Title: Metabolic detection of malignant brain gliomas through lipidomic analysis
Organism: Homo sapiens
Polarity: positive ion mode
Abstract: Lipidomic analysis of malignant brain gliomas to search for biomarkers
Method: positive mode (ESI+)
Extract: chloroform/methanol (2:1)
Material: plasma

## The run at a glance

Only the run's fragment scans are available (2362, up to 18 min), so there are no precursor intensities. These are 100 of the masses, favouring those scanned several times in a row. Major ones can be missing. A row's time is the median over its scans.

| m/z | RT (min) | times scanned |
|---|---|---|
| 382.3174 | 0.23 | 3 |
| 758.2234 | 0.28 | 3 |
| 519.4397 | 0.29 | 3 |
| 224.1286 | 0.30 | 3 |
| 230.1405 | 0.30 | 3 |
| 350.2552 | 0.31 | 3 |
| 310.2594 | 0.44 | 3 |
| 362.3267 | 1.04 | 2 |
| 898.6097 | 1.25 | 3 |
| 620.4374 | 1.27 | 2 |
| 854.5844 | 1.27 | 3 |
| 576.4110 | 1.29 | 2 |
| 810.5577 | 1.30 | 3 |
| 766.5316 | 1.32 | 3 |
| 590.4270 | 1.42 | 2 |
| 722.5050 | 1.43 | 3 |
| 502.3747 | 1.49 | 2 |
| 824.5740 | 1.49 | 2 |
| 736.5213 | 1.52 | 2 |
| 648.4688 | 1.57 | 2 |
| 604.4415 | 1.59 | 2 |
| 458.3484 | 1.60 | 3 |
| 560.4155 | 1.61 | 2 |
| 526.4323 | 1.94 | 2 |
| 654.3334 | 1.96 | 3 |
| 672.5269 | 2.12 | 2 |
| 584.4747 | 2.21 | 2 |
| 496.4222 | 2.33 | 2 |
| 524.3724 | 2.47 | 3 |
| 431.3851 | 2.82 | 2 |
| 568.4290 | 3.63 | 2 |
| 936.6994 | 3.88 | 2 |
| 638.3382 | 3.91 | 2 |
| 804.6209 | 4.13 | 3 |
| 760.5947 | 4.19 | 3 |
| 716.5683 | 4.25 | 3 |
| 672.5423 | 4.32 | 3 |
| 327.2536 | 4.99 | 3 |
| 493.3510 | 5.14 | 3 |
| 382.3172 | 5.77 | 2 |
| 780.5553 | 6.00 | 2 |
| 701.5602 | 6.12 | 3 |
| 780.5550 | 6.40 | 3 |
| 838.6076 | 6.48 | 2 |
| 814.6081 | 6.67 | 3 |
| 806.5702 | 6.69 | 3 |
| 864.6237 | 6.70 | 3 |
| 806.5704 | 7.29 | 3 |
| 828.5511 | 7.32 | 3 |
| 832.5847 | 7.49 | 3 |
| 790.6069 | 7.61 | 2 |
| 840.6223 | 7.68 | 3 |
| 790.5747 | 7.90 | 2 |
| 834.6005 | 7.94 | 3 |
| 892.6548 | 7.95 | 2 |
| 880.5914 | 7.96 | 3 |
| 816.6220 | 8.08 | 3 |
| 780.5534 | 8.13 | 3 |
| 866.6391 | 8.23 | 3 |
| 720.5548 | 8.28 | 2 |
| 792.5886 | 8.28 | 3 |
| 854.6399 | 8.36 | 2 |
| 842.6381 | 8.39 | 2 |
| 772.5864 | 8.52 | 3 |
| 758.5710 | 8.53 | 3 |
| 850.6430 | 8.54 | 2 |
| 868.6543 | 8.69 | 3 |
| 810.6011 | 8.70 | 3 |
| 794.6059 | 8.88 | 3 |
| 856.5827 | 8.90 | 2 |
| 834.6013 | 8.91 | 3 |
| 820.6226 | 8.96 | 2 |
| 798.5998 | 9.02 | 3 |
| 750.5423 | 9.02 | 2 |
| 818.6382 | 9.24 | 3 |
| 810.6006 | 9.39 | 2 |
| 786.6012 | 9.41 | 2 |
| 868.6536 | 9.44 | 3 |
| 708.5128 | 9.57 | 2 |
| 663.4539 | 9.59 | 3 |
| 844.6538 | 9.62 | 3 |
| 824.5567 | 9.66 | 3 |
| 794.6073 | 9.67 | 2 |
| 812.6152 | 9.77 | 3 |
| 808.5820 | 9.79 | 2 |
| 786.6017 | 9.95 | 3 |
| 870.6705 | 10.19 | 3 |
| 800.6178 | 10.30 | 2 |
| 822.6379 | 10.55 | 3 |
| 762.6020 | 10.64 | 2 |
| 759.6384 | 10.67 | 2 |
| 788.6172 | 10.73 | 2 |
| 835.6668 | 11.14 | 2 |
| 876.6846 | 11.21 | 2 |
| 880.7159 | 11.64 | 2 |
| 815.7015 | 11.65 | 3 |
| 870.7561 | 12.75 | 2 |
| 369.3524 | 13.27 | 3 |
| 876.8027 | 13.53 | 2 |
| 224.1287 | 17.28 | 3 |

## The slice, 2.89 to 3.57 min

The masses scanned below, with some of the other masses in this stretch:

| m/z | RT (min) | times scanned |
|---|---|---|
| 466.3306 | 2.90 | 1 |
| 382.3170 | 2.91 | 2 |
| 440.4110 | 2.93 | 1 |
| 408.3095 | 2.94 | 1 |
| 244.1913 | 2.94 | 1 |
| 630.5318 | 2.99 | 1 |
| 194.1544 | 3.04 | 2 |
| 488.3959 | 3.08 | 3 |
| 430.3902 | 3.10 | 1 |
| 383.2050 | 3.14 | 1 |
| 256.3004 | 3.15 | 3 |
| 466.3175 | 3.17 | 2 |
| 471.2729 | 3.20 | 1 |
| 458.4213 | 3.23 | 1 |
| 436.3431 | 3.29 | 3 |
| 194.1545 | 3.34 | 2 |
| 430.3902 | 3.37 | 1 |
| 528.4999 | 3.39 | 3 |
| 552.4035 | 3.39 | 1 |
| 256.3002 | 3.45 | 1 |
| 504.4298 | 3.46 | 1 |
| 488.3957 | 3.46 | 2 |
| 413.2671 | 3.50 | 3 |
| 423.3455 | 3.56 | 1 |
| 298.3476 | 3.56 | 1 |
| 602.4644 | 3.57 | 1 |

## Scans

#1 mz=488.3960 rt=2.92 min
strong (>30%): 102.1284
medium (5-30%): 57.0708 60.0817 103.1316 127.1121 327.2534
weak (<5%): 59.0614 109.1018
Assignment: Ion formula C27H54NO6+; adduct and structure open. Confidence 1.00. Class: Glycerolipids.
Annotated peaks:
- 57.0708: C4H9+
- 109.1018: C8H13+
- 127.1121: C8H15O+
- 327.2534: C19H35O4+

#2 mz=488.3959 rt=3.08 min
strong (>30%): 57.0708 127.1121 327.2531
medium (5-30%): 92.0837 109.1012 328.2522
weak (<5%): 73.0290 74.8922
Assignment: Ion formula C27H54NO6+; adduct and structure open. This scan alone may not settle the call.

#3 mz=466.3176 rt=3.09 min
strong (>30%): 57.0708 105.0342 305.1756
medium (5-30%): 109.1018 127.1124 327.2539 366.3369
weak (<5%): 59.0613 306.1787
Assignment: Likely formula C26H40O6 ([M+NH4]+, ion C26H44NO6+). Confidence 0.99. Class: Benzene and substituted derivatives.
Candidates for C26H40O6 [M+NH4]+, with the chance of each:
- 2,3-di(octanoyloxy)propyl benzoate, CCCCCCCC(=O)OCC(COC(=O)c1ccccc1)OC(=O)CCCCCCC (0.49)
- CCCCCCCC(=O)OCC(COC(=O)CCCCCCC)OC(=O)c1ccccc1 (in silico) (0.04)
- none of these (0.47)
Annotated peaks:
- 57.0708: C4H9+
- 105.0342: C7H5O+
- 109.1018: C8H13+
- 127.1124: C8H15O+
- 305.1756: C18H25O4+
- 327.2539: C19H35O4+
- 366.3369: C23H44NO2+

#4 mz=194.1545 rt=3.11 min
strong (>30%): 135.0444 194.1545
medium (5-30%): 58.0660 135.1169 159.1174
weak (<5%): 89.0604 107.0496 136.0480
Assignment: Likely formula C12H19NO ([M+H]+, ion C12H20NO+).

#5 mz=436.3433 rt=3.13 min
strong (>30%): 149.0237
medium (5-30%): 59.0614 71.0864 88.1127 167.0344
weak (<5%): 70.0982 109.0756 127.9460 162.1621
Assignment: Likely formula C26H42O4 ([M+NH4]+, ion C26H46NO4+). Confidence 0.91. Class: Benzene and substituted derivatives.
Candidates for C26H42O4 [M+NH4]+, with the chance of each:
- Dinonyl phthalate, CCCCCCCCCOC(=O)c1ccccc1C(=O)OCCCCCCCCC (0.11)
- Octyl decyl phthalate, CCCCCCCCCCOC(=O)c1ccccc1C(=O)OCCCCCCCC (0.05)
- 1-O-heptyl 2-O-undecyl benzene-1,2-dicarboxylate, CCCCCCCCCCCOC(=O)c1ccccc1C(=O)OCCCCCCC (0.04)
- bis(2-ethylheptyl) benzene-1,2-dicarboxylate, CCCCCC(CC)COC(=O)c1ccccc1C(=O)OCC(CC)CCCCC (0.03)
- none of these (0.77)
Annotated peaks:
- 71.0864: C5H11+
- 149.0237: C8H5O3+
- 167.0344: C8H7O4+

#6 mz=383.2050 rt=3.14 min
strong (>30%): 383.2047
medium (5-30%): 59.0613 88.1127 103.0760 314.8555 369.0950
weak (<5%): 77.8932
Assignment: By mass alone: 103.0760 C5H11O2+, 88.1127 C5H14N+, 59.0613 C2H7N2+. Formula: undetermined. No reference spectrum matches.

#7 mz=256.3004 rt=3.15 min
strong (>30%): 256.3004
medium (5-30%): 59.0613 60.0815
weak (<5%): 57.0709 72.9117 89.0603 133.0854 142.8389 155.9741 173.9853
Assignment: Ion formula probably C17H38N+.

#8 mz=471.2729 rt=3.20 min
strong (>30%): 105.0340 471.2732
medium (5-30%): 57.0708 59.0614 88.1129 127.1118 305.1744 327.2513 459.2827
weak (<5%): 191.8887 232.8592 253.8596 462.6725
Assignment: Comes out with scan 3, and together they fit one molecule, C26H40O6, as [M+NH4]+ there and [M+Na]+ here. That would make the ion C26H40NaO6+.
Candidates for C26H40O6 [M+Na]+, with the chance of each:
- 2,3-di(octanoyloxy)propyl benzoate, CCCCCCCC(=O)OCC(COC(=O)c1ccccc1)OC(=O)CCCCCCC (0.44)
- CCCCCCCC(=O)OCC(COC(=O)CCCCCCC)OC(=O)c1ccccc1 (in silico) (0.05)
- 2,3-bis(2-ethylhexanoyloxy)propyl benzoate, CCCCC(CC)C(=O)OCC(COC(=O)c1ccccc1)OC(=O)C(CC)CCCC (0.03)
- none of these (0.48)
Annotated peaks:
- 57.0708: C4H9+
- 105.0340: C7H5O+
- 127.1118: C8H15O+
- 305.1744: C16H26NaO4+
- 471.2732: C26H40NaO6+ precursor

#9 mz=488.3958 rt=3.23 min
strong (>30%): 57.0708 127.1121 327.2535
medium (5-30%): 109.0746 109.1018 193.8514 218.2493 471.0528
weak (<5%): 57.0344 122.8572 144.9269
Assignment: Ion formula probably C27H54NO6+.
Annotated peaks:
- 57.0344: C3H5O+
- 57.0708: C4H9+
- 109.1018: C8H13+
- 127.1121: C8H15O+
- 327.2535: C19H35O4+

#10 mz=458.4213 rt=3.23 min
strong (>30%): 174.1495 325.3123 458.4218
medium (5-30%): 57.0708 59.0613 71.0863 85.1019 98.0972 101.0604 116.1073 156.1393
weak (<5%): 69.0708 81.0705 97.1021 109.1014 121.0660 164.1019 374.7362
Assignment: Ion formula C27H56NO4+; adduct and structure open. Confidence 0.98. Class: Fatty Acyls.
Annotated peaks:
- 57.0708: C4H9+
- 69.0708: C5H9+
- 71.0863: C5H11+
- 81.0705: C6H9+
- 85.1019: C6H13+
- 97.1021: C7H13+
- 98.0972: C6H12N+
- 101.0604: C5H9O2+
- 109.1014: C8H13+
- 116.1073: C6H14NO+
- 121.0660: C8H9O+
- 156.1393: C9H18NO+
- 174.1495: C9H20NO2+
- 325.3123: C21H41O2+
- 458.4218: C27H56NO4+ precursor

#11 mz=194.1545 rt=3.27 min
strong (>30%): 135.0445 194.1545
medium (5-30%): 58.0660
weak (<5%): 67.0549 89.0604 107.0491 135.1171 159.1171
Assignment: Likely formula C12H19NO ([M+H]+, ion C12H20NO+).

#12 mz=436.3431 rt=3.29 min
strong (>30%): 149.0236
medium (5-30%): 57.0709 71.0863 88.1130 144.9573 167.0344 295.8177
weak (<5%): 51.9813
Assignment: Likely formula C26H42O4 ([M+NH4]+, ion C26H46NO4+). Confidence 0.91. Class: Benzene and substituted derivatives.
Candidates for C26H42O4 [M+NH4]+, with the chance of each:
- Dinonyl phthalate, CCCCCCCCCOC(=O)c1ccccc1C(=O)OCCCCCCCCC (0.11)
- Octyl decyl phthalate, CCCCCCCCCCOC(=O)c1ccccc1C(=O)OCCCCCCCC (0.05)
- 1-O-heptyl 2-O-undecyl benzene-1,2-dicarboxylate, CCCCCCCCCCCOC(=O)c1ccccc1C(=O)OCCCCCCC (0.04)
- bis(2-ethylheptyl) benzene-1,2-dicarboxylate, CCCCCC(CC)COC(=O)c1ccccc1C(=O)OCC(CC)CCCCC (0.03)
- none of these (0.77)
Annotated peaks:
- 57.0709: C4H9+
- 71.0863: C5H11+
- 149.0236: C8H5O3+
- 167.0344: C8H7O4+

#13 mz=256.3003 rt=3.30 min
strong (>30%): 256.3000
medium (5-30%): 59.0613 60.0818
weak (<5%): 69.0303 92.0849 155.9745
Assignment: Tentatively Trimethyltetradecylammonium, CCCCCCCCCCCCCC[N+](C)(C)C or a related isomer (C17H38N, [M]+).

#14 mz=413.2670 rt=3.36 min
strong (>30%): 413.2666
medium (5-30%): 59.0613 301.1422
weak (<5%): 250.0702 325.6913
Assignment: Tentatively Dioctyl Phthalate, CCCCCCCCOC(=O)c1ccccc1C(=O)OCCCCCCCC or a related isomer (C24H38O4, [M+Na]+). Confidence 0.52. Class: Benzene and substituted derivatives.
Candidates for C24H38O4 [M+Na]+, with the chance of each:
- Dioctyl Phthalate, CCCCCCCCOC(=O)c1ccccc1C(=O)OCCCCCCCC (0.43)
- Diisooctyl phthalate, CC(C)CCCCCOC(=O)c1ccccc1C(=O)OCCCCCC(C)C (0.07)
- 2-octoxycarbonyl-6-octylbenzoic acid, CCCCCCCCOC(=O)c1cccc(CCCCCCCC)c1C(=O)O (0.03)
- CCCCCCC(C)OC(=O)c1ccccc1C(=O)OC(C)CCCCCC (0.03)
- none of these (0.44)
Annotated peaks:
- 301.1422: C16H22NaO4+
- 413.2666: C24H38NaO4+ precursor

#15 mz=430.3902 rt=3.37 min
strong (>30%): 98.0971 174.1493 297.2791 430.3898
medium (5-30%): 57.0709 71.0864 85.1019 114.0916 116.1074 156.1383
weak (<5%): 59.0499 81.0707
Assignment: Likely formula C25H51NO4 ([M+H]+, ion C25H52NO4+). Confidence 0.97. Class: Fatty Acyls.
Candidates for C25H51NO4 [M+H]+, with the chance of each:
- CCCCCCCCCCCCCCCC(=O)OC(C)CN(CC(C)O)CC(C)O (in silico) (0.19)
- none of these (0.81)
Annotated peaks:
- 57.0709: C4H9+
- 59.0499: C3H7O+
- 71.0864: C5H11+
- 81.0707: C6H9+
- 85.1019: C6H13+
- 98.0971: C6H12N+
- 114.0916: C6H12NO+
- 116.1074: C6H14NO+
- 156.1383: C9H18NO+
- 174.1493: C9H20NO2+
- 297.2791: C19H37O2+
- 430.3898: C25H52NO4+ precursor

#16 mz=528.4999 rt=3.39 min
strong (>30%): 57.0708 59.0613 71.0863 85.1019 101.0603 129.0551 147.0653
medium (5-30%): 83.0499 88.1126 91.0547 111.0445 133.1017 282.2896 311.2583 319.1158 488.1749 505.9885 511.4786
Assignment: Likely formula C32H62O4 ([M+NH4]+, ion C32H66NO4+). Confidence 0.90. Class: Fatty Acyls.
Candidates for C32H62O4 [M+NH4]+, with the chance of each:
- bis(11-methyldodecyl) hexanedioate, CC(C)CCCCCCCCCCOC(=O)CCCCC(=O)OCCCCCCCCCCC(C)C (0.16)
- ditridecyl hexanedioate, CCCCCCCCCCCCCOC(=O)CCCCC(=O)OCCCCCCCCCCCCC (0.12)
- none of these (0.72)
Annotated peaks:
- 57.0708: C4H9+
- 71.0863: C5H11+
- 83.0499: C5H7O+
- 85.1019: C6H13+
- 91.0547: C7H7+
- 101.0603: C5H9O2+
- 111.0445: C6H7O2+
- 129.0551: C6H9O3+
- 133.1017: C10H13+
- 147.0653: C6H11O4+

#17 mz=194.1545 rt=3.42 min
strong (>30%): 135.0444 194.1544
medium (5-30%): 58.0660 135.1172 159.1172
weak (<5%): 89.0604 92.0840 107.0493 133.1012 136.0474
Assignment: Likely formula C12H19NO ([M+H]+, ion C12H20NO+).

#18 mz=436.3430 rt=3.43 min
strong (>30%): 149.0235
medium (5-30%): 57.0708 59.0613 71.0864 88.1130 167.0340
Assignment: Likely formula C26H42O4 ([M+NH4]+, ion C26H46NO4+). Confidence 0.92. Class: Benzene and substituted derivatives.
Candidates for C26H42O4 [M+NH4]+, with the chance of each:
- Dinonyl phthalate, CCCCCCCCCOC(=O)c1ccccc1C(=O)OCCCCCCCCC (0.11)
- Octyl decyl phthalate, CCCCCCCCCCOC(=O)c1ccccc1C(=O)OCCCCCCCC (0.05)
- 1-O-heptyl 2-O-undecyl benzene-1,2-dicarboxylate, CCCCCCCCCCCOC(=O)c1ccccc1C(=O)OCCCCCCC (0.04)
- bis(2-ethylheptyl) benzene-1,2-dicarboxylate, CCCCCC(CC)COC(=O)c1ccccc1C(=O)OCC(CC)CCCCC (0.03)
- none of these (0.77)
Annotated peaks:
- 57.0708: C4H9+
- 71.0864: C5H11+
- 149.0235: C8H5O3+
- 167.0340: C8H7O4+

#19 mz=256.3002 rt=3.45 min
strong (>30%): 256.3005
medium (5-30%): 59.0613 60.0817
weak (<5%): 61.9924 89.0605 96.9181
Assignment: Ion formula C17H38N+; adduct and structure open.

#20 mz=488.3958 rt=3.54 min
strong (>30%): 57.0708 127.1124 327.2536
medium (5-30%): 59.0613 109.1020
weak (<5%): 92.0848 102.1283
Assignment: Ion formula probably C27H54NO6+.
Annotated peaks:
- 57.0708: C4H9+
- 109.1020: C8H13+
- 127.1124: C8H15O+
- 327.2536: C19H35O4+

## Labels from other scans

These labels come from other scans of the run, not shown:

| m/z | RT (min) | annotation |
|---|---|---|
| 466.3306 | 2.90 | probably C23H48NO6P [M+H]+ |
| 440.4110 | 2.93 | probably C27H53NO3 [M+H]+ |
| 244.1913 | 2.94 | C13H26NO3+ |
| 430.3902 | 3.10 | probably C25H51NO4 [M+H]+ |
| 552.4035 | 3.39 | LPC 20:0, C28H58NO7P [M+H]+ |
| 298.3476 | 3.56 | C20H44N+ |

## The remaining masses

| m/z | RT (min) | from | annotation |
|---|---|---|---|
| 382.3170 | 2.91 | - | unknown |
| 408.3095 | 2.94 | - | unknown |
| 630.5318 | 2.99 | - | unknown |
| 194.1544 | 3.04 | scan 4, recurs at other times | probably C12H19NO [M+H]+ (perhaps background, or a peak's tail) |
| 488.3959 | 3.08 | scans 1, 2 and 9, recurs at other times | C27H54NO6+ (perhaps background, or a peak's tail) |
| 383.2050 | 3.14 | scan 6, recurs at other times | unknown (perhaps background, or a peak's tail) |
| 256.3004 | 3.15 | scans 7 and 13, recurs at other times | tentatively Trimethyltetradecylammonium or an isomer, C17H38N [M]+, usually a lab contaminant (perhaps background, or a peak's tail) |
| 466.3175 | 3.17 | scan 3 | probably C26H40O6 [M+NH4]+ |
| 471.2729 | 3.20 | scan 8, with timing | probably [M+Na]+ of the molecule that gives 466.3175 (C26H40O6) |
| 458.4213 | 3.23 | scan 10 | C27H56NO4+ |
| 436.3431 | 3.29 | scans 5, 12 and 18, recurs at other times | probably C26H42O4 [M+NH4]+ (perhaps background, or a peak's tail) |
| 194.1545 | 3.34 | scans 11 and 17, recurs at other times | probably C12H19NO [M+H]+ (perhaps background, or a peak's tail) |
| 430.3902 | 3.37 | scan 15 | probably C25H51NO4 [M+H]+ |
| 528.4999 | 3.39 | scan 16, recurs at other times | probably C32H62O4 [M+NH4]+ (perhaps background, or a peak's tail) |
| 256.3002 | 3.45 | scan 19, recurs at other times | probably C17H38N+ (perhaps background, or a peak's tail) |
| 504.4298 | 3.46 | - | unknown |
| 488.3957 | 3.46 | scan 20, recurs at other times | tentatively C27H54NO6+ (perhaps background, or a peak's tail) |
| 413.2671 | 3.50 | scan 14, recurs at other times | tentatively Dioctyl Phthalate or an isomer, C24H38O4 [M+Na]+, usually a lab contaminant (perhaps background, or a peak's tail) |
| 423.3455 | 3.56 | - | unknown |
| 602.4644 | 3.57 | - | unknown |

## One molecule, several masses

- At 3.17 min, 2 masses probably come from one molecule, C26H40O6: 466.3175 [M+NH4]+ and 471.2729 [M+Na]+.